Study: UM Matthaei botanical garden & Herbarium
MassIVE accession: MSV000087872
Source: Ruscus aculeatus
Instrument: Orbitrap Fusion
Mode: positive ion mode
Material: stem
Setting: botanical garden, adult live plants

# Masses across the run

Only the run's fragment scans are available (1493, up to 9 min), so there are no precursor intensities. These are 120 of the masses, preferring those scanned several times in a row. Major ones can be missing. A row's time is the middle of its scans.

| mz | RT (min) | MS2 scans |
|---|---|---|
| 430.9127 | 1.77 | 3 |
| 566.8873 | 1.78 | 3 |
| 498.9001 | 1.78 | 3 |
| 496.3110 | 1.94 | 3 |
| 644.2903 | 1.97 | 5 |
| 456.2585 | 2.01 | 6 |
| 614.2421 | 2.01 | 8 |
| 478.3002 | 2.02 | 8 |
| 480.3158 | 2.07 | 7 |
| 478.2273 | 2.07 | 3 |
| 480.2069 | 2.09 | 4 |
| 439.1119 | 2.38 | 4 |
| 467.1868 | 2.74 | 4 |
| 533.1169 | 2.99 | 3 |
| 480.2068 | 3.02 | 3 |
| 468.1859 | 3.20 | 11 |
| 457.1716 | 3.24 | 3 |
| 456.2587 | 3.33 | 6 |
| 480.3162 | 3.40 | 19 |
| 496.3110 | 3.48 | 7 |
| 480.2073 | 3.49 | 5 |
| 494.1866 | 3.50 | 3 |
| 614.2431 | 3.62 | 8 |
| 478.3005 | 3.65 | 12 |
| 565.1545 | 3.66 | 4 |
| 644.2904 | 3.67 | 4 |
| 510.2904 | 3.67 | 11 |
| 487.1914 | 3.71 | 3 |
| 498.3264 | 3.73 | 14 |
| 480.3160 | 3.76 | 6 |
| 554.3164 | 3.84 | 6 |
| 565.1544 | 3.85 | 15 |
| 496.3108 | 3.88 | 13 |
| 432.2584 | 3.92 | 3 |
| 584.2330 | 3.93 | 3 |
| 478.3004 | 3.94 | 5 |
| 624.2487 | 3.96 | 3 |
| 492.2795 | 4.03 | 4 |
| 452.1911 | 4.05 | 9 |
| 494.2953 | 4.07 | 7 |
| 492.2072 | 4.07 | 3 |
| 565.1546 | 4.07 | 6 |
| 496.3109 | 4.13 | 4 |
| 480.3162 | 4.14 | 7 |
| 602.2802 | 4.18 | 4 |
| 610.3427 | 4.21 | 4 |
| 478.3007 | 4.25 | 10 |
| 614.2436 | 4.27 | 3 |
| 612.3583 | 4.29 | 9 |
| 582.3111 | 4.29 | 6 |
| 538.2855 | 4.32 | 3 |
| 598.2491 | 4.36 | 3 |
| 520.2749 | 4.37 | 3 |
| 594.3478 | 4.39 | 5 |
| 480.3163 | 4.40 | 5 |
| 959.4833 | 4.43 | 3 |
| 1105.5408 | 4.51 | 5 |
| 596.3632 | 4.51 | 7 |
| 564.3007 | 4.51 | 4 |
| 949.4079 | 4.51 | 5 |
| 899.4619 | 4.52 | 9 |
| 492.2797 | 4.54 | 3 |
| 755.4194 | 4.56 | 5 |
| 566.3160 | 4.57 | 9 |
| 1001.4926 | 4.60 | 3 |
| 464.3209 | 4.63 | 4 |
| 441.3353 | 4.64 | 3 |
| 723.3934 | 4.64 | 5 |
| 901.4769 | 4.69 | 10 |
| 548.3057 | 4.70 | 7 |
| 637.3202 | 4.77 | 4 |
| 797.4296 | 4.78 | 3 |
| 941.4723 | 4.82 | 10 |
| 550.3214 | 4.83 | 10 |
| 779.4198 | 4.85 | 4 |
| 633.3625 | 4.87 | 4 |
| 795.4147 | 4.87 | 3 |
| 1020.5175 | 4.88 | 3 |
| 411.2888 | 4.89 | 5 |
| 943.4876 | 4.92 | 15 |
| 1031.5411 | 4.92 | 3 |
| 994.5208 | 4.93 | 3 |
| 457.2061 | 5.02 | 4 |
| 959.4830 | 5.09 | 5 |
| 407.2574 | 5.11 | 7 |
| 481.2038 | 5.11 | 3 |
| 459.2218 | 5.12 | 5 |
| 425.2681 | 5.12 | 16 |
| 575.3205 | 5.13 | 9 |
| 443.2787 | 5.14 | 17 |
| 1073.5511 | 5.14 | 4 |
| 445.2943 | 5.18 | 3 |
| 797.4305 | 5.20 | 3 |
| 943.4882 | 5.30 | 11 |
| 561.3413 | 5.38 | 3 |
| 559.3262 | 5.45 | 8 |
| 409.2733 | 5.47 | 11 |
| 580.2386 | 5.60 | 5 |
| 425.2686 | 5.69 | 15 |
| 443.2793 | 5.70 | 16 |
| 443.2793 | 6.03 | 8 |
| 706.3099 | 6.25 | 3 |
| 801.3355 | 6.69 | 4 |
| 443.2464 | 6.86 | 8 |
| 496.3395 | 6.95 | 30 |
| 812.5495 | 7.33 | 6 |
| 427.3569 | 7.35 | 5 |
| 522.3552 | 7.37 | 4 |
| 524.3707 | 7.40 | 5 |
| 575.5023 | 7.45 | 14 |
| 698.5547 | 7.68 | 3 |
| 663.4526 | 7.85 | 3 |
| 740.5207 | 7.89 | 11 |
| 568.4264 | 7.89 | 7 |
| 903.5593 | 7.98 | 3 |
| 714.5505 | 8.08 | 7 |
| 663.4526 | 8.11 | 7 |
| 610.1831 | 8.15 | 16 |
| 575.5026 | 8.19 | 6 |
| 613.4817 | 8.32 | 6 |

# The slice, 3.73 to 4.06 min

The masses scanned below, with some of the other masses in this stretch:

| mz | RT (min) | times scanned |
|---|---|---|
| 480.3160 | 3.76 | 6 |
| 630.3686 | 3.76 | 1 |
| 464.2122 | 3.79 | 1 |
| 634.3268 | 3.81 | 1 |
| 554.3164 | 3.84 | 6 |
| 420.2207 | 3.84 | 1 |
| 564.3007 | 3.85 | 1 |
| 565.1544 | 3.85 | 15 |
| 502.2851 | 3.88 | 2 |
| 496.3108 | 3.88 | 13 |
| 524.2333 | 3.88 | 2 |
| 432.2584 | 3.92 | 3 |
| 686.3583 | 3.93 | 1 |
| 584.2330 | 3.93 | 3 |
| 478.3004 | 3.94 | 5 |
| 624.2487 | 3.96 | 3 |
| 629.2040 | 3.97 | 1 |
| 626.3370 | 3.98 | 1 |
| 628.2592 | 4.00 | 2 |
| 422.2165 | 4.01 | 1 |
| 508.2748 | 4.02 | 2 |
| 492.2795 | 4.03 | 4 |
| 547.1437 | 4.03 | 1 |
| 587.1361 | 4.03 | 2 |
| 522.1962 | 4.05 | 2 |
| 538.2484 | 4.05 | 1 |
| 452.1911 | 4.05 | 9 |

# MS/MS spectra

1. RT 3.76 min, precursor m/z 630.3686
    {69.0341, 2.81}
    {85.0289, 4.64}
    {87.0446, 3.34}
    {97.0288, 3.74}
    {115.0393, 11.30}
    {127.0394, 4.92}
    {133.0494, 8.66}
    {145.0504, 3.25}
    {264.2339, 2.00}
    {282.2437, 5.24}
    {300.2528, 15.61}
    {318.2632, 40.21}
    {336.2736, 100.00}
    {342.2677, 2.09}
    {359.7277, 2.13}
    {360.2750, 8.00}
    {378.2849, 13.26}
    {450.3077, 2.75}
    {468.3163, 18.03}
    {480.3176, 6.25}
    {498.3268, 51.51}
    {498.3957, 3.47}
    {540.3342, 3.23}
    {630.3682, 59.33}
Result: Neutral losses: C5H8O4 to 498.3268, C6H10O5 to 468.3163. Ion formula probably C28H56NO14+.

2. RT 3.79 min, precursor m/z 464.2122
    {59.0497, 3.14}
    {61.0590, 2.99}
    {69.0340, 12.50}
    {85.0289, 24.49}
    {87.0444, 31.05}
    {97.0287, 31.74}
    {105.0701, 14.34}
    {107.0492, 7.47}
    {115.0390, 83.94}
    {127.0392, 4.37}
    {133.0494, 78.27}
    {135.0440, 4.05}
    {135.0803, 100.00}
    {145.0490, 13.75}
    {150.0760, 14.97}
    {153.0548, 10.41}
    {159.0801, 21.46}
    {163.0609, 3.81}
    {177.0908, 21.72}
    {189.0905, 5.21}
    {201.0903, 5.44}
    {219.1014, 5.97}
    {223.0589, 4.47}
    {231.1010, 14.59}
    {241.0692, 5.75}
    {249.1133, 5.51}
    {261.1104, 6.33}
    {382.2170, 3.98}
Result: Fragment formulas: 135.0803 C9H11O+, 115.0390 C5H7O3+. [M+NH4]+ of C20H30O11; a weak lead is COc1ccc(CCOC2OC(COC3OC(CO)C(O)C3O)C(O)C(O)C2O)cc1 or something close to it.
Chance of each structure for C20H30O11 [M+NH4]+: COc1ccc(CCOC2OC(COC3OC(CO)C(O)C3O)C(O)C(O)C2O)cc1 (36%); COc1ccc(CCOC2OC(COC3OCC(O)C(O)C3O)C(O)C(O)C2O)cc1 (4%); something else (60%)

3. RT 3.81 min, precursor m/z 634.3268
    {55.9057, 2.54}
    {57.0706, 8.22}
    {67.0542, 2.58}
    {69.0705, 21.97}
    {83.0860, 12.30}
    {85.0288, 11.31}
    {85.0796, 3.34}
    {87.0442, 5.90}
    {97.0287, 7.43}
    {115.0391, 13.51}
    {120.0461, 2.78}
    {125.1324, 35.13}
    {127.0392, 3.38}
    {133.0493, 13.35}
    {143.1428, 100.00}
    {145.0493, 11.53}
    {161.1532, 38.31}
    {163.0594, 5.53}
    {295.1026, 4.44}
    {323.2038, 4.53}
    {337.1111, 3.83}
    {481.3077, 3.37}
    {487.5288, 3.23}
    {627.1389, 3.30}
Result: Likely formula C26H48O16 ([M+NH4]+, ion C26H52NO16+).

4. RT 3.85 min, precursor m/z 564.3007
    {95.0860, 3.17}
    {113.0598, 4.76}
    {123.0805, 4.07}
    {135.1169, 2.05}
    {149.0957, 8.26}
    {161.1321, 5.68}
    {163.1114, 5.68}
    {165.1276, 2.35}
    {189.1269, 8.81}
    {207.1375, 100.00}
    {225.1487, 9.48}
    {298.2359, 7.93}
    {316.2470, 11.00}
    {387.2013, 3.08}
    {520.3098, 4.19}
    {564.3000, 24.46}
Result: Assigned ions: 316.2470 C17H34NO4+, 207.1375 C13H19O2+. Likely formula C26H42O12 ([M+NH4]+, ion C26H46NO12+).

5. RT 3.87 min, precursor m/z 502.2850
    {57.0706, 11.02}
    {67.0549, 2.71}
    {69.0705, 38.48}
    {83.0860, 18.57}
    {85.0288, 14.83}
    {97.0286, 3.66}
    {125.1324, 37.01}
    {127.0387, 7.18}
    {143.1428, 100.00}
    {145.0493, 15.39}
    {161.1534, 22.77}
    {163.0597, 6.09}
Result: Likely formula C21H40O12 ([M+NH4]+, ion C21H44NO12+). Class: Fatty Acyls.

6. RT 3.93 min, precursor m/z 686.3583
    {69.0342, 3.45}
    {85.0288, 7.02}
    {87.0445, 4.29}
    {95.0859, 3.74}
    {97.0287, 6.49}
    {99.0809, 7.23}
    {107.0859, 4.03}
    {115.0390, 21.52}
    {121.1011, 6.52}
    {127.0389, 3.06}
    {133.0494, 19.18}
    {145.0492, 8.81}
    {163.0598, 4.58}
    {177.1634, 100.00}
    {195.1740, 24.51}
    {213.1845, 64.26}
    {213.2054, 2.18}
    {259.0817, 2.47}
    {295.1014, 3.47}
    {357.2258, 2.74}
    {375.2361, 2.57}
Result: Likely formula C30H52O16 ([M+NH4]+, ion C30H56NO16+).

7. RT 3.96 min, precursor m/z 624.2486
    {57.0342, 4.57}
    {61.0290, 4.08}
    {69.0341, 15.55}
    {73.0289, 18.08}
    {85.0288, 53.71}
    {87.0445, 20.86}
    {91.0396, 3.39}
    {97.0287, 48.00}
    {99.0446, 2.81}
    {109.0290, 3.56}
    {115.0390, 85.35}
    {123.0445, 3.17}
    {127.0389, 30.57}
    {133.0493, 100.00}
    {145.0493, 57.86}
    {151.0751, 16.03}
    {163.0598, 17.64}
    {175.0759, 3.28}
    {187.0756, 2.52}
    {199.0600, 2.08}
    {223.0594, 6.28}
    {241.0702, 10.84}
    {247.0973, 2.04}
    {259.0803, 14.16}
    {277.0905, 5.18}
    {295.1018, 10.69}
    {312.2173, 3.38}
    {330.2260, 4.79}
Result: Assigned product ions: 133.0493 C5H9O4+, 115.0390 C5H7O3+. Likely formula C26H38O16 ([M+NH4]+, ion C26H42NO16+).

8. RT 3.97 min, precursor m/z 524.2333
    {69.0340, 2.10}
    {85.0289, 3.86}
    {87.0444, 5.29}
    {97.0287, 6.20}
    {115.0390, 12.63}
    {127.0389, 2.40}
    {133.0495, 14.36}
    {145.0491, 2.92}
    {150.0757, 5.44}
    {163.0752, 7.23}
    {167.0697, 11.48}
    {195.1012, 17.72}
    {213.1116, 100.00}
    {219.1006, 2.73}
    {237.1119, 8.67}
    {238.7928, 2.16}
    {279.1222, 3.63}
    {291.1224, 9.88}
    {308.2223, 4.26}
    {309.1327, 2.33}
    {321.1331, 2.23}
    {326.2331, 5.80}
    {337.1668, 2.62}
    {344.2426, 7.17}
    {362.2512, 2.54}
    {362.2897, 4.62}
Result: Fragment formulas: 213.1116 C11H17O4+, 195.1012 C11H15O3+, 133.0495 C5H9O4+. Likely formula C22H34O13 ([M+NH4]+, ion C22H38NO13+). Class: Organooxygen compounds.
Chance of each structure for C22H34O13 [M+NH4]+: COc1cc(CCCO)cc(OC)c1OC1OC(COC2OCC(O)C(O)C2O)C(O)C(O)C1O (in silico) (14%); something else (86%)

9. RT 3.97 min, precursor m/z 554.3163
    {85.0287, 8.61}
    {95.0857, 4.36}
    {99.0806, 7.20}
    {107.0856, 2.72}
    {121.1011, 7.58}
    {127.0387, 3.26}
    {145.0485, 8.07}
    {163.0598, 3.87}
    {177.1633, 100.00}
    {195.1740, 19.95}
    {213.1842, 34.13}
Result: Likely formula C25H44O12 ([M+NH4]+, ion C25H48NO12+).

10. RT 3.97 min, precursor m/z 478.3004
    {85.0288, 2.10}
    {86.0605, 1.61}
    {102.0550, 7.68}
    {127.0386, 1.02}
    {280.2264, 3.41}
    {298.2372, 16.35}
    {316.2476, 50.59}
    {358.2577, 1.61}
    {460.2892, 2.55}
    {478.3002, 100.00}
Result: Assigned product ions: 316.2476 C17H34NO4+, 298.2372 C17H32NO3+. Ion formula probably C23H44NO9+.

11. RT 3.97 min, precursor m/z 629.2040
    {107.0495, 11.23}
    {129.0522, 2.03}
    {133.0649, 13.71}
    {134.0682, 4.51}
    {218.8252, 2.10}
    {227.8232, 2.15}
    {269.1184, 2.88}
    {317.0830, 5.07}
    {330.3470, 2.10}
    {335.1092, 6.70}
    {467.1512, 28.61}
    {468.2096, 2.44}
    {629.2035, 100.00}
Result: Comes out with scan 7, and the two masses fit one molecule, C26H38O16, as [M+NH4]+ there and [M+Na]+ here. So this ion is probably C26H38NaO16+.

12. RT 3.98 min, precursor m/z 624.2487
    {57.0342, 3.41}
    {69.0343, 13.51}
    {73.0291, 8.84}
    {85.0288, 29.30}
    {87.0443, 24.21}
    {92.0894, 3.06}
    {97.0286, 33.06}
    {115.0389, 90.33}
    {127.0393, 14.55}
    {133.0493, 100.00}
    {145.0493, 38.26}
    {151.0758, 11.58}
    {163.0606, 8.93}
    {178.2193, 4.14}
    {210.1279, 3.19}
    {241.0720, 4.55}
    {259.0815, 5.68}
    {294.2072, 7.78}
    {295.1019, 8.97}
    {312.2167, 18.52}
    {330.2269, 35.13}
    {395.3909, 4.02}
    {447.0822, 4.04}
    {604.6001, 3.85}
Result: The ion is C26H42NO16+. Class: Organooxygen compounds.

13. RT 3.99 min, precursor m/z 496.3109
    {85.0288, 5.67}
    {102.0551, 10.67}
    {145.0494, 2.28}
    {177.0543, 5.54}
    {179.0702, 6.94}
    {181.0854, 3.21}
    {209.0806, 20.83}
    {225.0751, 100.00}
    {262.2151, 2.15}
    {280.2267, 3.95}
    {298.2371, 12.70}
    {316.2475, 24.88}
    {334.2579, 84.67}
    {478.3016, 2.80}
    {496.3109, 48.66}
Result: Fragments: 334.2579 C17H36NO5+, 225.0751 C11H13O5+. Likely formula C23H45NO10 ([M+H]+, ion C23H46NO10+).

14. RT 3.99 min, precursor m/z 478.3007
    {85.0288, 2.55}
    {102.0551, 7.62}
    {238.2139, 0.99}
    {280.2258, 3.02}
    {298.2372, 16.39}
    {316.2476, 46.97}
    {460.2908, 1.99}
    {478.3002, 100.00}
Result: Comes out with scan 13, and the two masses fit one molecule, C23H45NO10, as [M+H]+ there and [M+H-H2O]+ here. So this ion is probably C23H44NO9+.

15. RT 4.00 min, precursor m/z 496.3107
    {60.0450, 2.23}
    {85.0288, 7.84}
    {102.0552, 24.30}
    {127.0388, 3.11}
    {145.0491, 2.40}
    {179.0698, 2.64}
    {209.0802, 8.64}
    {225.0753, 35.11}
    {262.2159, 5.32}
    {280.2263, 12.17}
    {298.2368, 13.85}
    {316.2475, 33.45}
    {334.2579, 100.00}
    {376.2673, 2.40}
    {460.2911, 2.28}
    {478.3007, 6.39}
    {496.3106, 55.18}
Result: Likely formula C23H45NO10 ([M+H]+, ion C23H46NO10+).

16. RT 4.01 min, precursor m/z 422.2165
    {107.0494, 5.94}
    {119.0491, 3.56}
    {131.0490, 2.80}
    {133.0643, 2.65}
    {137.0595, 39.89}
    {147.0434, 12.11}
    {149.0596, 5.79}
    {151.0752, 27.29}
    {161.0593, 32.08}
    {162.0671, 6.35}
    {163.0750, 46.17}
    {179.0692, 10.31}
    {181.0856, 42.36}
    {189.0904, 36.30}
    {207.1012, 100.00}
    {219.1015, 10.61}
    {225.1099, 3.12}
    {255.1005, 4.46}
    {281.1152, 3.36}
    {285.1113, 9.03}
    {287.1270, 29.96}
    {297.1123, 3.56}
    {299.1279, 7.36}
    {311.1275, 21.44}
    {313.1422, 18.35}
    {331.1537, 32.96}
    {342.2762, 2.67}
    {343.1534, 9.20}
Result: Assigned ions: 207.1012 C12H15O3+, 181.0856 C10H13O3+, 163.0750 C10H11O2+. Likely formula C22H28O7 ([M+NH4]+, ion C22H32NO7+).

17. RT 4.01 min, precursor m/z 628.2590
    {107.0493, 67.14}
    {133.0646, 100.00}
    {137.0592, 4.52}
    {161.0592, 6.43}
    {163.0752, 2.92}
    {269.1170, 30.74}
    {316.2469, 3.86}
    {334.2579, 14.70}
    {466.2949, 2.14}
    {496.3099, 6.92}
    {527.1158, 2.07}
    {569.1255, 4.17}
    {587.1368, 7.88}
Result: Likely formula C29H38O14 ([M+NH4]+, ion C29H42NO14+).

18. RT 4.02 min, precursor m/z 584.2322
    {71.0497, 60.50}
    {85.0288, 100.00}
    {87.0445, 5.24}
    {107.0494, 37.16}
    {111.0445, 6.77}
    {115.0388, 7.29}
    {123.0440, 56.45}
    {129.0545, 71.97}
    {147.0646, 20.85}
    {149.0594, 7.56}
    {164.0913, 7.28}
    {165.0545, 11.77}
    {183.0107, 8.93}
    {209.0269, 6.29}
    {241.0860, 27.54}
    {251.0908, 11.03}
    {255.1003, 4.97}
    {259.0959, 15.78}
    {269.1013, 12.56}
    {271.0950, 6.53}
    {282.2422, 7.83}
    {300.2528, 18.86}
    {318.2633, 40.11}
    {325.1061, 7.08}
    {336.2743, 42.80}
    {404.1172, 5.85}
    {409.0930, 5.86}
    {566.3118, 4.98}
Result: Likely formula C27H34O13 ([M+NH4]+, ion C27H38NO13+).

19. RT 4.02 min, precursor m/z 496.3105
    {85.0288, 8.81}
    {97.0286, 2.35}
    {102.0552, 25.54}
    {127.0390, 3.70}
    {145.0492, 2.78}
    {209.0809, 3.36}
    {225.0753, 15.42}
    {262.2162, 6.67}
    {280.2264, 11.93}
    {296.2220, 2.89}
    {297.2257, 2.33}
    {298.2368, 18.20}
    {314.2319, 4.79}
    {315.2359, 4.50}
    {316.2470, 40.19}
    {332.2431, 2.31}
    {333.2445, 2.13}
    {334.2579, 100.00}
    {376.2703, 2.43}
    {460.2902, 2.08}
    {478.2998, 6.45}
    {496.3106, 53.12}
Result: Likely formula C23H45NO10 ([M+H]+, ion C23H46NO10+).

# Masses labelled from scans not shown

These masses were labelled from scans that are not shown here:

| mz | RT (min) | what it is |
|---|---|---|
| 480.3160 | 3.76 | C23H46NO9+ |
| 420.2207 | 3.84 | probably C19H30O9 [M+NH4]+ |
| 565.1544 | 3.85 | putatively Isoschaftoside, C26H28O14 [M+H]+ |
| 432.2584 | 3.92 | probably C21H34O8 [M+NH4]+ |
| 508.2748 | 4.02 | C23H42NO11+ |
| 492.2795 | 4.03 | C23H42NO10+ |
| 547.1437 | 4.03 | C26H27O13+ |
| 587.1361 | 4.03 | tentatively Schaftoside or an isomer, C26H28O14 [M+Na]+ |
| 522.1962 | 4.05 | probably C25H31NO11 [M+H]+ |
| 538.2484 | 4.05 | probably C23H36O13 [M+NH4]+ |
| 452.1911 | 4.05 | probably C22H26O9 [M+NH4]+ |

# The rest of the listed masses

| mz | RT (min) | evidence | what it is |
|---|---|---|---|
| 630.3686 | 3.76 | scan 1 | tentatively C28H56NO14+ |
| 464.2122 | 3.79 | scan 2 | tentatively COc1ccc(CCOC2OC(COC3OC(CO)C(O)C3O)C(O)C(O)C2O)cc1 or an isomer, C20H30O11 [M+NH4]+ |
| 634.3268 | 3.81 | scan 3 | probably C26H48O16 [M+NH4]+ |
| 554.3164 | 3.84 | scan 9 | probably C25H44O12 [M+NH4]+ |
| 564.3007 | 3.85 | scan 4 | probably C26H42O12 [M+NH4]+ |
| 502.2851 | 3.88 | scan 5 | probably C21H40O12 [M+NH4]+ |
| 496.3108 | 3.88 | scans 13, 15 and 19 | probably C23H45NO10 [M+H]+ |
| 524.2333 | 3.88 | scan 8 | probably C22H34O13 [M+NH4]+ |
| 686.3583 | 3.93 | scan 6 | probably C30H52O16 [M+NH4]+ |
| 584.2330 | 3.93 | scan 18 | probably C27H34O13 [M+NH4]+ |
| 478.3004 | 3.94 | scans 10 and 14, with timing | probably [M+H-H2O]+ of the molecule that gives 496.3108 (C23H45NO10) |
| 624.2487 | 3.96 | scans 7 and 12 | probably C26H38O16 [M+NH4]+ |
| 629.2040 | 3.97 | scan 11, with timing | probably [M+Na]+ of the molecule that gives 624.2487 (C26H38O16) |
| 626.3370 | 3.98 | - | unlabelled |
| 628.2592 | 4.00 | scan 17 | probably C29H38O14 [M+NH4]+ |
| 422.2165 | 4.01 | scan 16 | probably C22H28O7 [M+NH4]+ |

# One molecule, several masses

- At 3.88 min, 2 masses probably come from one molecule, C23H45NO10: 496.3108 [M+H]+ and 478.3004 [M+H-H2O]+.
- At 3.96 min, 2 masses probably come from one molecule, C26H38O16: 624.2487 [M+NH4]+ and 629.2040 [M+Na]+.